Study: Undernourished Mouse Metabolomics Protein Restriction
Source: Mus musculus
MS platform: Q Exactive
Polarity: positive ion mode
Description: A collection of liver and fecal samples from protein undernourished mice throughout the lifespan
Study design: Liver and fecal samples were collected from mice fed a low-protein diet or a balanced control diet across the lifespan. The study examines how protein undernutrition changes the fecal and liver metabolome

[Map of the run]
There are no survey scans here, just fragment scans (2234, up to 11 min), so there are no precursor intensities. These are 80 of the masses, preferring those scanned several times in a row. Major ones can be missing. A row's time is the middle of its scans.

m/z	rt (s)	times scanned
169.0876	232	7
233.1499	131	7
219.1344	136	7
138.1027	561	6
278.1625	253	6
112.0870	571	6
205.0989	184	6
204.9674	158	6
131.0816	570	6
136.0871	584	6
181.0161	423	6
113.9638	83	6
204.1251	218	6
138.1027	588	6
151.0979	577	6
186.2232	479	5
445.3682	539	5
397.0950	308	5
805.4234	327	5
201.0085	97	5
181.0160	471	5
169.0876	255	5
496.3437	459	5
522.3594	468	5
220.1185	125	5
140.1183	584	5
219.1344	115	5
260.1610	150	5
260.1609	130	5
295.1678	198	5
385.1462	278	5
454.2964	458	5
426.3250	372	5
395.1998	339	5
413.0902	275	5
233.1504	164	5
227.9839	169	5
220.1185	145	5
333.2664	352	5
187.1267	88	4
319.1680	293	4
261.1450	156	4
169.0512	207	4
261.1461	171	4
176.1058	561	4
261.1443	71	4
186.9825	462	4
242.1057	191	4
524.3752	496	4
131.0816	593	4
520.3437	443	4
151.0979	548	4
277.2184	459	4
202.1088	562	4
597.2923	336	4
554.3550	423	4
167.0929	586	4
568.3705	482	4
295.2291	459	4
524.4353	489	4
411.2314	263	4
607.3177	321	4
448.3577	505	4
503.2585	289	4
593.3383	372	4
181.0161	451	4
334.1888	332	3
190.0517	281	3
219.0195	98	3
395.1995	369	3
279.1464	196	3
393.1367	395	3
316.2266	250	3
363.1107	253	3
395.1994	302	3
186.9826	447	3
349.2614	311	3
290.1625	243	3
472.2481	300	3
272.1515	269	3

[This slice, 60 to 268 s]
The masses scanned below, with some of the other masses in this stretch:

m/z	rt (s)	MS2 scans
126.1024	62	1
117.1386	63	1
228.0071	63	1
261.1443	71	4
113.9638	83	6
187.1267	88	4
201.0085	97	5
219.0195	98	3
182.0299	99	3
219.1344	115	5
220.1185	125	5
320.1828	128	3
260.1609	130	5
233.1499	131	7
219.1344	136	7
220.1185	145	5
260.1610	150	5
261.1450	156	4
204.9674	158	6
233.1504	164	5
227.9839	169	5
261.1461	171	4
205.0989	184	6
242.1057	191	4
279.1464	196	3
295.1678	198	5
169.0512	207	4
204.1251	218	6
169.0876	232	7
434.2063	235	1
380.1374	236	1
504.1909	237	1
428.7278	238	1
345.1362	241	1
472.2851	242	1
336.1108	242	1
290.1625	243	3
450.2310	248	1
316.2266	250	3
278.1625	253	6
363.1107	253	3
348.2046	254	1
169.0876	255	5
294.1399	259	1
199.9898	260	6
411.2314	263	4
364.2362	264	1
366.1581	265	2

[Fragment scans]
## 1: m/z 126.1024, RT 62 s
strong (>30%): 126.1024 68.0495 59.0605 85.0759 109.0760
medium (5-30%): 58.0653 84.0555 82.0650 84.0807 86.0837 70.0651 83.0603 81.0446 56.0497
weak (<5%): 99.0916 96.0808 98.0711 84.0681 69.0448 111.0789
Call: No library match. No confident formula. Neutral losses: NH3 to 109.0760, C3H6 to 84.0555, C2H7N to 81.0446. Low-mass fragments fit 99.0916 C5H11N2+, 96.0808 C6H10N+, 85.0759 C4H9N2+, 84.0807 C5H10N+, 84.0555 C3H6N3+, 83.0603 C4H7N2+, 82.0650 C5H8N+, 81.0446 C4H5N2+, 70.0651 C4H8N+, 68.0495 C4H6N+, 59.0605 C2H7N2+, 58.0653 C3H8N+, 56.0497 C3H6N+. Possible markers: 84.0807 (lysine or pipecolate immonium), 70.0651 (proline immonium).

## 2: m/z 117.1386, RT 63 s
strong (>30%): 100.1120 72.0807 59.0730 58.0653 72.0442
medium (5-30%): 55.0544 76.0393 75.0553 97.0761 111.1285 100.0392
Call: Possibly a dimer of the ion at 59.0730. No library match. No confident formula. Neutral losses: NH3 to 100.1120, C2H7N to 72.0807, C3H9N to 58.0653. Low-mass fragments fit 72.0807 C4H10N+, 58.0653 C3H8N+.

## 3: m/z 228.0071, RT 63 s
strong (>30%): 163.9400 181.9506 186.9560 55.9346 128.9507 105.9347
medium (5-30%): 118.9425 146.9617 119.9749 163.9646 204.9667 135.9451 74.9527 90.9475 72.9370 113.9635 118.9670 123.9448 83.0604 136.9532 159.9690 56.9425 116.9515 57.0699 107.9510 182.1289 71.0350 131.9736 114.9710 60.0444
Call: Reads as inorganic or metal-containing ion. Estimated probability 0.80.

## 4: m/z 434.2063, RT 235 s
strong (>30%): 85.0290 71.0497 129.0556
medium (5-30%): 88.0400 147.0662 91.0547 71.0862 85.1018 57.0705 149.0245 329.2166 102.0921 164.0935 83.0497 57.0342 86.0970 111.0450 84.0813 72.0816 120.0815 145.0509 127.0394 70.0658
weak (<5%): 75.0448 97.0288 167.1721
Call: Composition C19H32NO10+; not identified further. Estimated probability 1.00.
Fragment ions: 164.0935: C6H14NO4+; 149.0245: C8H5O3+; 147.0662: C6H11O4+; 145.0509: C6H9O4+; 129.0556: C6H9O3+; 127.0394: C6H7O3+; 111.0450: C6H7O2+; 97.0288: C5H5O2+; 91.0547: C7H7+; 85.1018: C6H13+; 85.0290: C4H5O2+; 83.0497: C5H7O+; 75.0448: C3H7O2+; 71.0862: C5H11+; 71.0497: C4H7O+; 57.0705: C4H9+; 57.0342: C3H5O+

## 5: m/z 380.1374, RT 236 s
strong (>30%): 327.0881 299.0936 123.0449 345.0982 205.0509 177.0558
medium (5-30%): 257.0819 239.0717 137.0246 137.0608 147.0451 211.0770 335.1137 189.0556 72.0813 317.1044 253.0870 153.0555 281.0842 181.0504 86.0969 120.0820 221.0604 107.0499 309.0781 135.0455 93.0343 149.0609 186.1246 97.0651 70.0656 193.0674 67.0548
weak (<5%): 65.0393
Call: Likely formula C18H18O8 ([M+NH4]+, ion C18H22NO8+). Estimated probability 0.92.
Fragment ions: 345.0982: C18H17O7+ (H2O + NH3 lost); 335.1137: C17H19O7+ (CH3NO lost); 327.0881: C18H15O6+ (2 H2O + NH3 lost); 317.1044: C17H17O6+ (CH5NO2 lost); 309.0781: C18H13O5+; 299.0936: C17H15O5+; 281.0842: C17H13O4+; 257.0819: C15H13O4+; 253.0870: C16H13O3+; 239.0717: C15H11O3+; 221.0604: C15H9O2+; 211.0770: C14H11O2+; 205.0509: C11H9O4+; 189.0556: C11H9O3+; 181.0504: C9H9O4+; 177.0558: C10H9O3+; 153.0555: C8H9O3+; 149.0609: C9H9O2+; 147.0451: C9H7O2+; 137.0608: C8H9O2+; 137.0246: C7H5O3+; 135.0455: C8H7O2+; 123.0449: C7H7O2+; 107.0499: C7H7O+; 97.0651: C6H9O+; 93.0343: C6H5O+; 67.0548: C5H7+; 65.0393: C5H5+
Chance of each structure for C18H18O8 [M+NH4]+: 0.23 2,3-bis[(3,4-dihydroxyphenyl)methyl]butanedioic acid, O=C(O)C(Cc1ccc(O)c(O)c1)C(Cc1ccc(O)c(O)c1)C(=O)O; 0.04 2,2-bis[(3,4-dihydroxyphenyl)methyl]butanedioic acid, O=C(O)CC(Cc1ccc(O)c(O)c1)(Cc1ccc(O)c(O)c1)C(=O)O; 0.73 other

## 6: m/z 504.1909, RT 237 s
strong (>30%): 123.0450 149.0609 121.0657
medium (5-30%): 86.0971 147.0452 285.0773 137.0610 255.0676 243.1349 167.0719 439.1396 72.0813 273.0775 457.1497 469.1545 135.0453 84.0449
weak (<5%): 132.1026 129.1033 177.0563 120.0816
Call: Composition C25H30NO10+; not identified further. Estimated probability 0.91.
Fragment ions: 469.1545: C25H25O9+ (H2O + NH3 lost); 285.0773: C16H13O5+; 273.0775: C15H13O5+; 255.0676: C15H11O4+; 177.0563: C10H9O3+; 167.0719: C9H11O3+; 149.0609: C9H9O2+; 147.0452: C9H7O2+; 137.0610: C8H9O2+; 135.0453: C8H7O2+; 123.0450: C7H7O2+; 121.0657: C8H9O+

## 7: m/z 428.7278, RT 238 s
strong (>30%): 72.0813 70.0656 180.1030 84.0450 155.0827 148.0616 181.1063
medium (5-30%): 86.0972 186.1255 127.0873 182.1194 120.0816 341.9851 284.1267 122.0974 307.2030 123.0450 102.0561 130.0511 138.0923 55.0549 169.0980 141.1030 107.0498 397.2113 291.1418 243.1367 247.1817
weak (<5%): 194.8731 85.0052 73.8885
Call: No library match. No confident formula. Low-mass fragments fit 155.0827 C7H11N2O2+, 138.0923 C8H12NO+, 130.0511 C5H8NO3+, 123.0450 C7H7O2+, 122.0974 C8H12N+, 120.0816 C8H10N+, 102.0561 C4H8NO2+, 86.0972 C5H12N+, 84.0450 C4H6NO+, 72.0813 C4H10N+, 70.0656 C4H8N+, 55.0549 C4H7+. Possible markers: 120.0816 (phenylalanine immonium), 86.0972 (leucine or isoleucine immonium), 84.0450 (glutamate or glutamine fragment).

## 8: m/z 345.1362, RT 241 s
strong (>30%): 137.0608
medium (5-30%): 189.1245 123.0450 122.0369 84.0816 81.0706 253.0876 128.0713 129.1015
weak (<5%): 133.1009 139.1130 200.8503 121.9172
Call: Composition C19H21O6+; not identified further. Estimated probability 0.97.
Fragment ions: 253.0876: C16H13O3+ (C3H8O3 lost); 139.1130: C9H15O+; 137.0608: C8H9O2+; 123.0450: C7H7O2+; 122.0369: C7H6O2+•; 81.0706: C6H9+
Chance of each structure for C19H20O6 [M+H]+: 0.08 COc1ccc(CC2COc3c(C)c(O)c(C)c(O)c3C2=O)cc1O; 0.07 COc1cc(CC2COc3c(C)c(O)c(C)c(O)c3C2=O)ccc1O; 0.03 COc1cc(CC2COc3c(ccc(OC)c3OC)C2=O)ccc1O; 0.82 other

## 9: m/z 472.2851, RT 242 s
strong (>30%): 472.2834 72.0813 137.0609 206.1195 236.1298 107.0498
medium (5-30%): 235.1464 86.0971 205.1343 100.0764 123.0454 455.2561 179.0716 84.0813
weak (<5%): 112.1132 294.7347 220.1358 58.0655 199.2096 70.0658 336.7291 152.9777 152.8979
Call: Likely formula C26H37N3O5 ([M+H]+, ion C26H38N3O5+). Estimated probability 0.91.
Fragment ions: 472.2834: precursor; 455.2561: C26H35N2O5+ (NH3 lost); 236.1298: C13H18NO3+; 235.1464: C13H19N2O2+; 220.1358: C13H18NO2+; 206.1195: C12H16NO2+; 205.1343: C12H17N2O+; 179.0716: C10H11O3+; 137.0609: C8H9O2+; 123.0454: C7H7O2+; 112.1132: C7H14N+; 107.0498: C7H7O+; 100.0764: C5H10NO+; 86.0971: C5H12N+; 84.0813: C5H10N+; 72.0813: C4H10N+; 70.0658: C4H8N+; 58.0655: C3H8N+
Chance of each structure for C26H37N3O5 [M+H]+: 0.12 COc1cc(CCC(=O)NCCCN(CCCCN)C(=O)CCc2ccc(O)cc2)ccc1O (in silico); 0.05 COc1cc(CCC(=O)N(CCCCN)CCCNC(=O)CCc2ccc(O)cc2)ccc1O (in silico); 0.83 other

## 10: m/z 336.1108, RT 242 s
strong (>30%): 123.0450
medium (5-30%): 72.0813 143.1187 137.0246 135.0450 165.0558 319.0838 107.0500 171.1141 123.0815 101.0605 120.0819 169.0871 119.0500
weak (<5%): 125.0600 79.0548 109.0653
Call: Composition C16H18NO7+; not identified further. Estimated probability 0.99.
Fragment ions: 319.0838: C16H15O7+ (NH3 lost); 169.0871: C9H13O3+; 165.0558: C9H9O3+; 137.0246: C7H5O3+; 135.0450: C8H7O2+; 125.0600: C7H9O2+; 123.0815: C8H11O+; 123.0450: C7H7O2+; 119.0500: C8H7O+; 109.0653: C7H9O+; 107.0500: C7H7O+; 101.0605: C5H9O2+; 79.0548: C6H7+

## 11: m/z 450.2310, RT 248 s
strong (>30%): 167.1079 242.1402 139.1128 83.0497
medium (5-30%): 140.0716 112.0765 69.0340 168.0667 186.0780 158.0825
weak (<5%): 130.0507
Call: Level 4: C27H31NO5 | [M+H]+.
Fragment ions: 242.1402: C12H20NO4+; 186.0780: C8H12NO4+; 168.0667: C8H10NO3+; 167.1079: C10H15O2+; 158.0825: C7H12NO3+; 140.0716: C7H10NO2+; 139.1128: C9H15O+; 130.0507: C5H8NO3+; 112.0765: C6H10NO+; 83.0497: C5H7O+; 69.0340: C4H5O+

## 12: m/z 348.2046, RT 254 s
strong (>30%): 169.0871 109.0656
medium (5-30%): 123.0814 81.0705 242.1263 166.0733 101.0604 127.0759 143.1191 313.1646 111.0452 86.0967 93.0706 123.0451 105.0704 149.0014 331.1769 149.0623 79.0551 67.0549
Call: Composition C16H30NO7+; not identified further. Estimated probability 0.94.
Fragment ions: 331.1769: C16H27O7+ (NH3 lost); 242.1263: C8H20NO7+; 169.0871: C9H13O3+; 127.0759: C7H11O2+; 123.0814: C8H11O+; 123.0451: C7H7O2+; 111.0452: C6H7O2+; 109.0656: C7H9O+; 105.0704: C8H9+; 101.0604: C5H9O2+; 93.0706: C7H9+; 81.0705: C6H9+; 79.0551: C6H7+; 67.0549: C5H7+

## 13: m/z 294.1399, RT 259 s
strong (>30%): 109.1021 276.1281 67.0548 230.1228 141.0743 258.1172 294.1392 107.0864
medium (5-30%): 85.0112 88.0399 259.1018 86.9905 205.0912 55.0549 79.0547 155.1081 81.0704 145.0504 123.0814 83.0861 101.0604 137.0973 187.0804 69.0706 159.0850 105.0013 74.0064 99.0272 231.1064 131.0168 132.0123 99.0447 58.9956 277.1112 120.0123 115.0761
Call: Likely formula C12H23NO5S ([M+H]+, ion C12H24NO5S+). Estimated probability 0.99. Class: Carboxylic acids and derivatives.
Fragment ions: 294.1392: precursor; 277.1112: C12H21O5S+ (NH3 lost); 276.1281: C12H22NO4S+ (H2O lost); 259.1018: C12H19O4S+ (H2O + NH3 lost); 258.1172: C12H20NO3S+ (2 H2O lost); 231.1064: C11H19O3S+ (CH5NO2 lost); 230.1228: C11H20NO2S+ (CH2O2 + H2O lost); 205.0912: C9H17O3S+ (C3H7NO2 lost); 187.0804: C9H15O2S+; 159.0850: C8H15OS+; 155.1081: C9H15O2+; 145.0504: C6H9O4+; 141.0743: C8H13S+; 137.0973: C9H13O+; 132.0123: C4H6NO2S+; 131.0168: C5H7O2S+; 123.0814: C8H11O+; 120.0123: C3H6NO2S+; 115.0761: C6H11O2+; 109.1021: C8H13+; 107.0864: C8H11+; 105.0013: C3H5O2S+; 101.0604: C5H9O2+; 99.0447: C5H7O2+; 99.0272: C5H7S+; 88.0399: C3H6NO2+; 86.9905: C3H3OS+; 85.0112: C4H5S+; 83.0861: C6H11+; 81.0704: C6H9+; 79.0547: C6H7+; 74.0064: C2H4NS+; 69.0706: C5H9+; 67.0548: C5H7+; 58.9956: C2H3S+; 55.0549: C4H7+

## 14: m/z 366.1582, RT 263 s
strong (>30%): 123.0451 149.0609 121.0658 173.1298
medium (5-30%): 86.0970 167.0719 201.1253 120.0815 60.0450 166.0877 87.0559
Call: Composition C18H24NO7+; not identified further. Estimated probability 0.95.
Fragment ions: 167.0719: C9H11O3+; 166.0877: C9H12NO2+; 149.0609: C9H9O2+; 123.0451: C7H7O2+; 121.0658: C8H9O+

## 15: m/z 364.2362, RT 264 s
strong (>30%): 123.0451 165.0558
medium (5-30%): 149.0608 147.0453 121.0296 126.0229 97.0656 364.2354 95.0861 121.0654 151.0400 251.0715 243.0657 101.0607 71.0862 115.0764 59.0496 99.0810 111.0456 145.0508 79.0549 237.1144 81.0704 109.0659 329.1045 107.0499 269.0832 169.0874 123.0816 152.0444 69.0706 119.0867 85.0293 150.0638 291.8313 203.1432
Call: Ion formula probably C17H34NO7+. Another ion of the same compound would help confirm this. Estimated probability 0.78.
Fragment ions: 364.2354: precursor; 169.0874: C9H13O3+; 165.0558: C9H9O3+; 151.0400: C8H7O3+; 149.0608: C9H9O2+; 147.0453: C9H7O2+; 145.0508: C6H9O4+; 123.0816: C8H11O+; 123.0451: C7H7O2+; 121.0654: C8H9O+; 121.0296: C7H5O2+; 119.0867: C9H11+; 115.0764: C6H11O2+; 111.0456: C6H7O2+; 109.0659: C7H9O+; 107.0499: C7H7O+; 101.0607: C5H9O2+; 99.0810: C6H11O+; 97.0656: C6H9O+; 95.0861: C7H11+; 85.0293: C4H5O2+; 81.0704: C6H9+; 79.0549: C6H7+; 71.0862: C5H11+; 69.0706: C5H9+; 59.0496: C3H7O+

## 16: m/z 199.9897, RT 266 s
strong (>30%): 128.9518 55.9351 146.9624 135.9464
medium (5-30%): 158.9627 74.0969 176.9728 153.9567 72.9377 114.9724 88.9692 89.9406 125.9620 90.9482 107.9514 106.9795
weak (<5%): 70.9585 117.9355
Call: Reads as inorganic or metal-containing ion. Estimated probability 0.80.

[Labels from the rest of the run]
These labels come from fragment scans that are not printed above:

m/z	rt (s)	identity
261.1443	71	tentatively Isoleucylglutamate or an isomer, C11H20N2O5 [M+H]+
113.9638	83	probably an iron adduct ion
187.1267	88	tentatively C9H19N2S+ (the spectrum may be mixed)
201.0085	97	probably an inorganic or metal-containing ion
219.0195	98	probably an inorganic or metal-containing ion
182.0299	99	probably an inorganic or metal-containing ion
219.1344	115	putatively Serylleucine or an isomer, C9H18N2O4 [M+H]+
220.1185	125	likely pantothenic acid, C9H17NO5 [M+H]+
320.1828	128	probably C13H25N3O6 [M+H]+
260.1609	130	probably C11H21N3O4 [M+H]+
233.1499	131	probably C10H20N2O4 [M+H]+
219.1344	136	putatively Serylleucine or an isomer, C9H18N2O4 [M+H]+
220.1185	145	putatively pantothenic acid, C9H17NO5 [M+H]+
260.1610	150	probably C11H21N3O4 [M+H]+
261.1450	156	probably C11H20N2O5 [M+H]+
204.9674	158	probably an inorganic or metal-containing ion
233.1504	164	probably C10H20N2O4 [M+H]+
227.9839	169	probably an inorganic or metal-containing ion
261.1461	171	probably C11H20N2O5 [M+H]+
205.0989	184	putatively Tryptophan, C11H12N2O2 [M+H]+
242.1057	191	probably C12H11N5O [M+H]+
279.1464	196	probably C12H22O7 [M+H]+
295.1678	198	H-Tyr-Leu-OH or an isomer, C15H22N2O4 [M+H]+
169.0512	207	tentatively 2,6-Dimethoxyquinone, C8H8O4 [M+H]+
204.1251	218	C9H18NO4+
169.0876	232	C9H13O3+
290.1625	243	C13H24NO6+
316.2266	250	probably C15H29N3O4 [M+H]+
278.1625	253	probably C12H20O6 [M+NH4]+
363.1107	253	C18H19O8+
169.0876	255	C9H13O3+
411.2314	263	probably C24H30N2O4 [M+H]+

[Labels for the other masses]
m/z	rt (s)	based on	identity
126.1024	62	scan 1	unassigned
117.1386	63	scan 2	unassigned
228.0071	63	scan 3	probably an inorganic or metal-containing ion
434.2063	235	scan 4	C19H32NO10+
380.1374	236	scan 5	probably C18H18O8 [M+NH4]+
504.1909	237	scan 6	C25H30NO10+
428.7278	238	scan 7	unassigned
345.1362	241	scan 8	C19H21O6+
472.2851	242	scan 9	probably C26H37N3O5 [M+H]+
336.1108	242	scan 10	C16H18NO7+
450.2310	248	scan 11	probably C27H31NO5 [M+H]+
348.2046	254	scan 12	C16H30NO7+
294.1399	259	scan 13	probably C12H23NO5S [M+H]+
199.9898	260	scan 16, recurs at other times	probably an inorganic or metal-containing ion (perhaps background, or a peak's tail)
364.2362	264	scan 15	tentatively C17H34NO7+
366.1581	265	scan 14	C18H24NO7+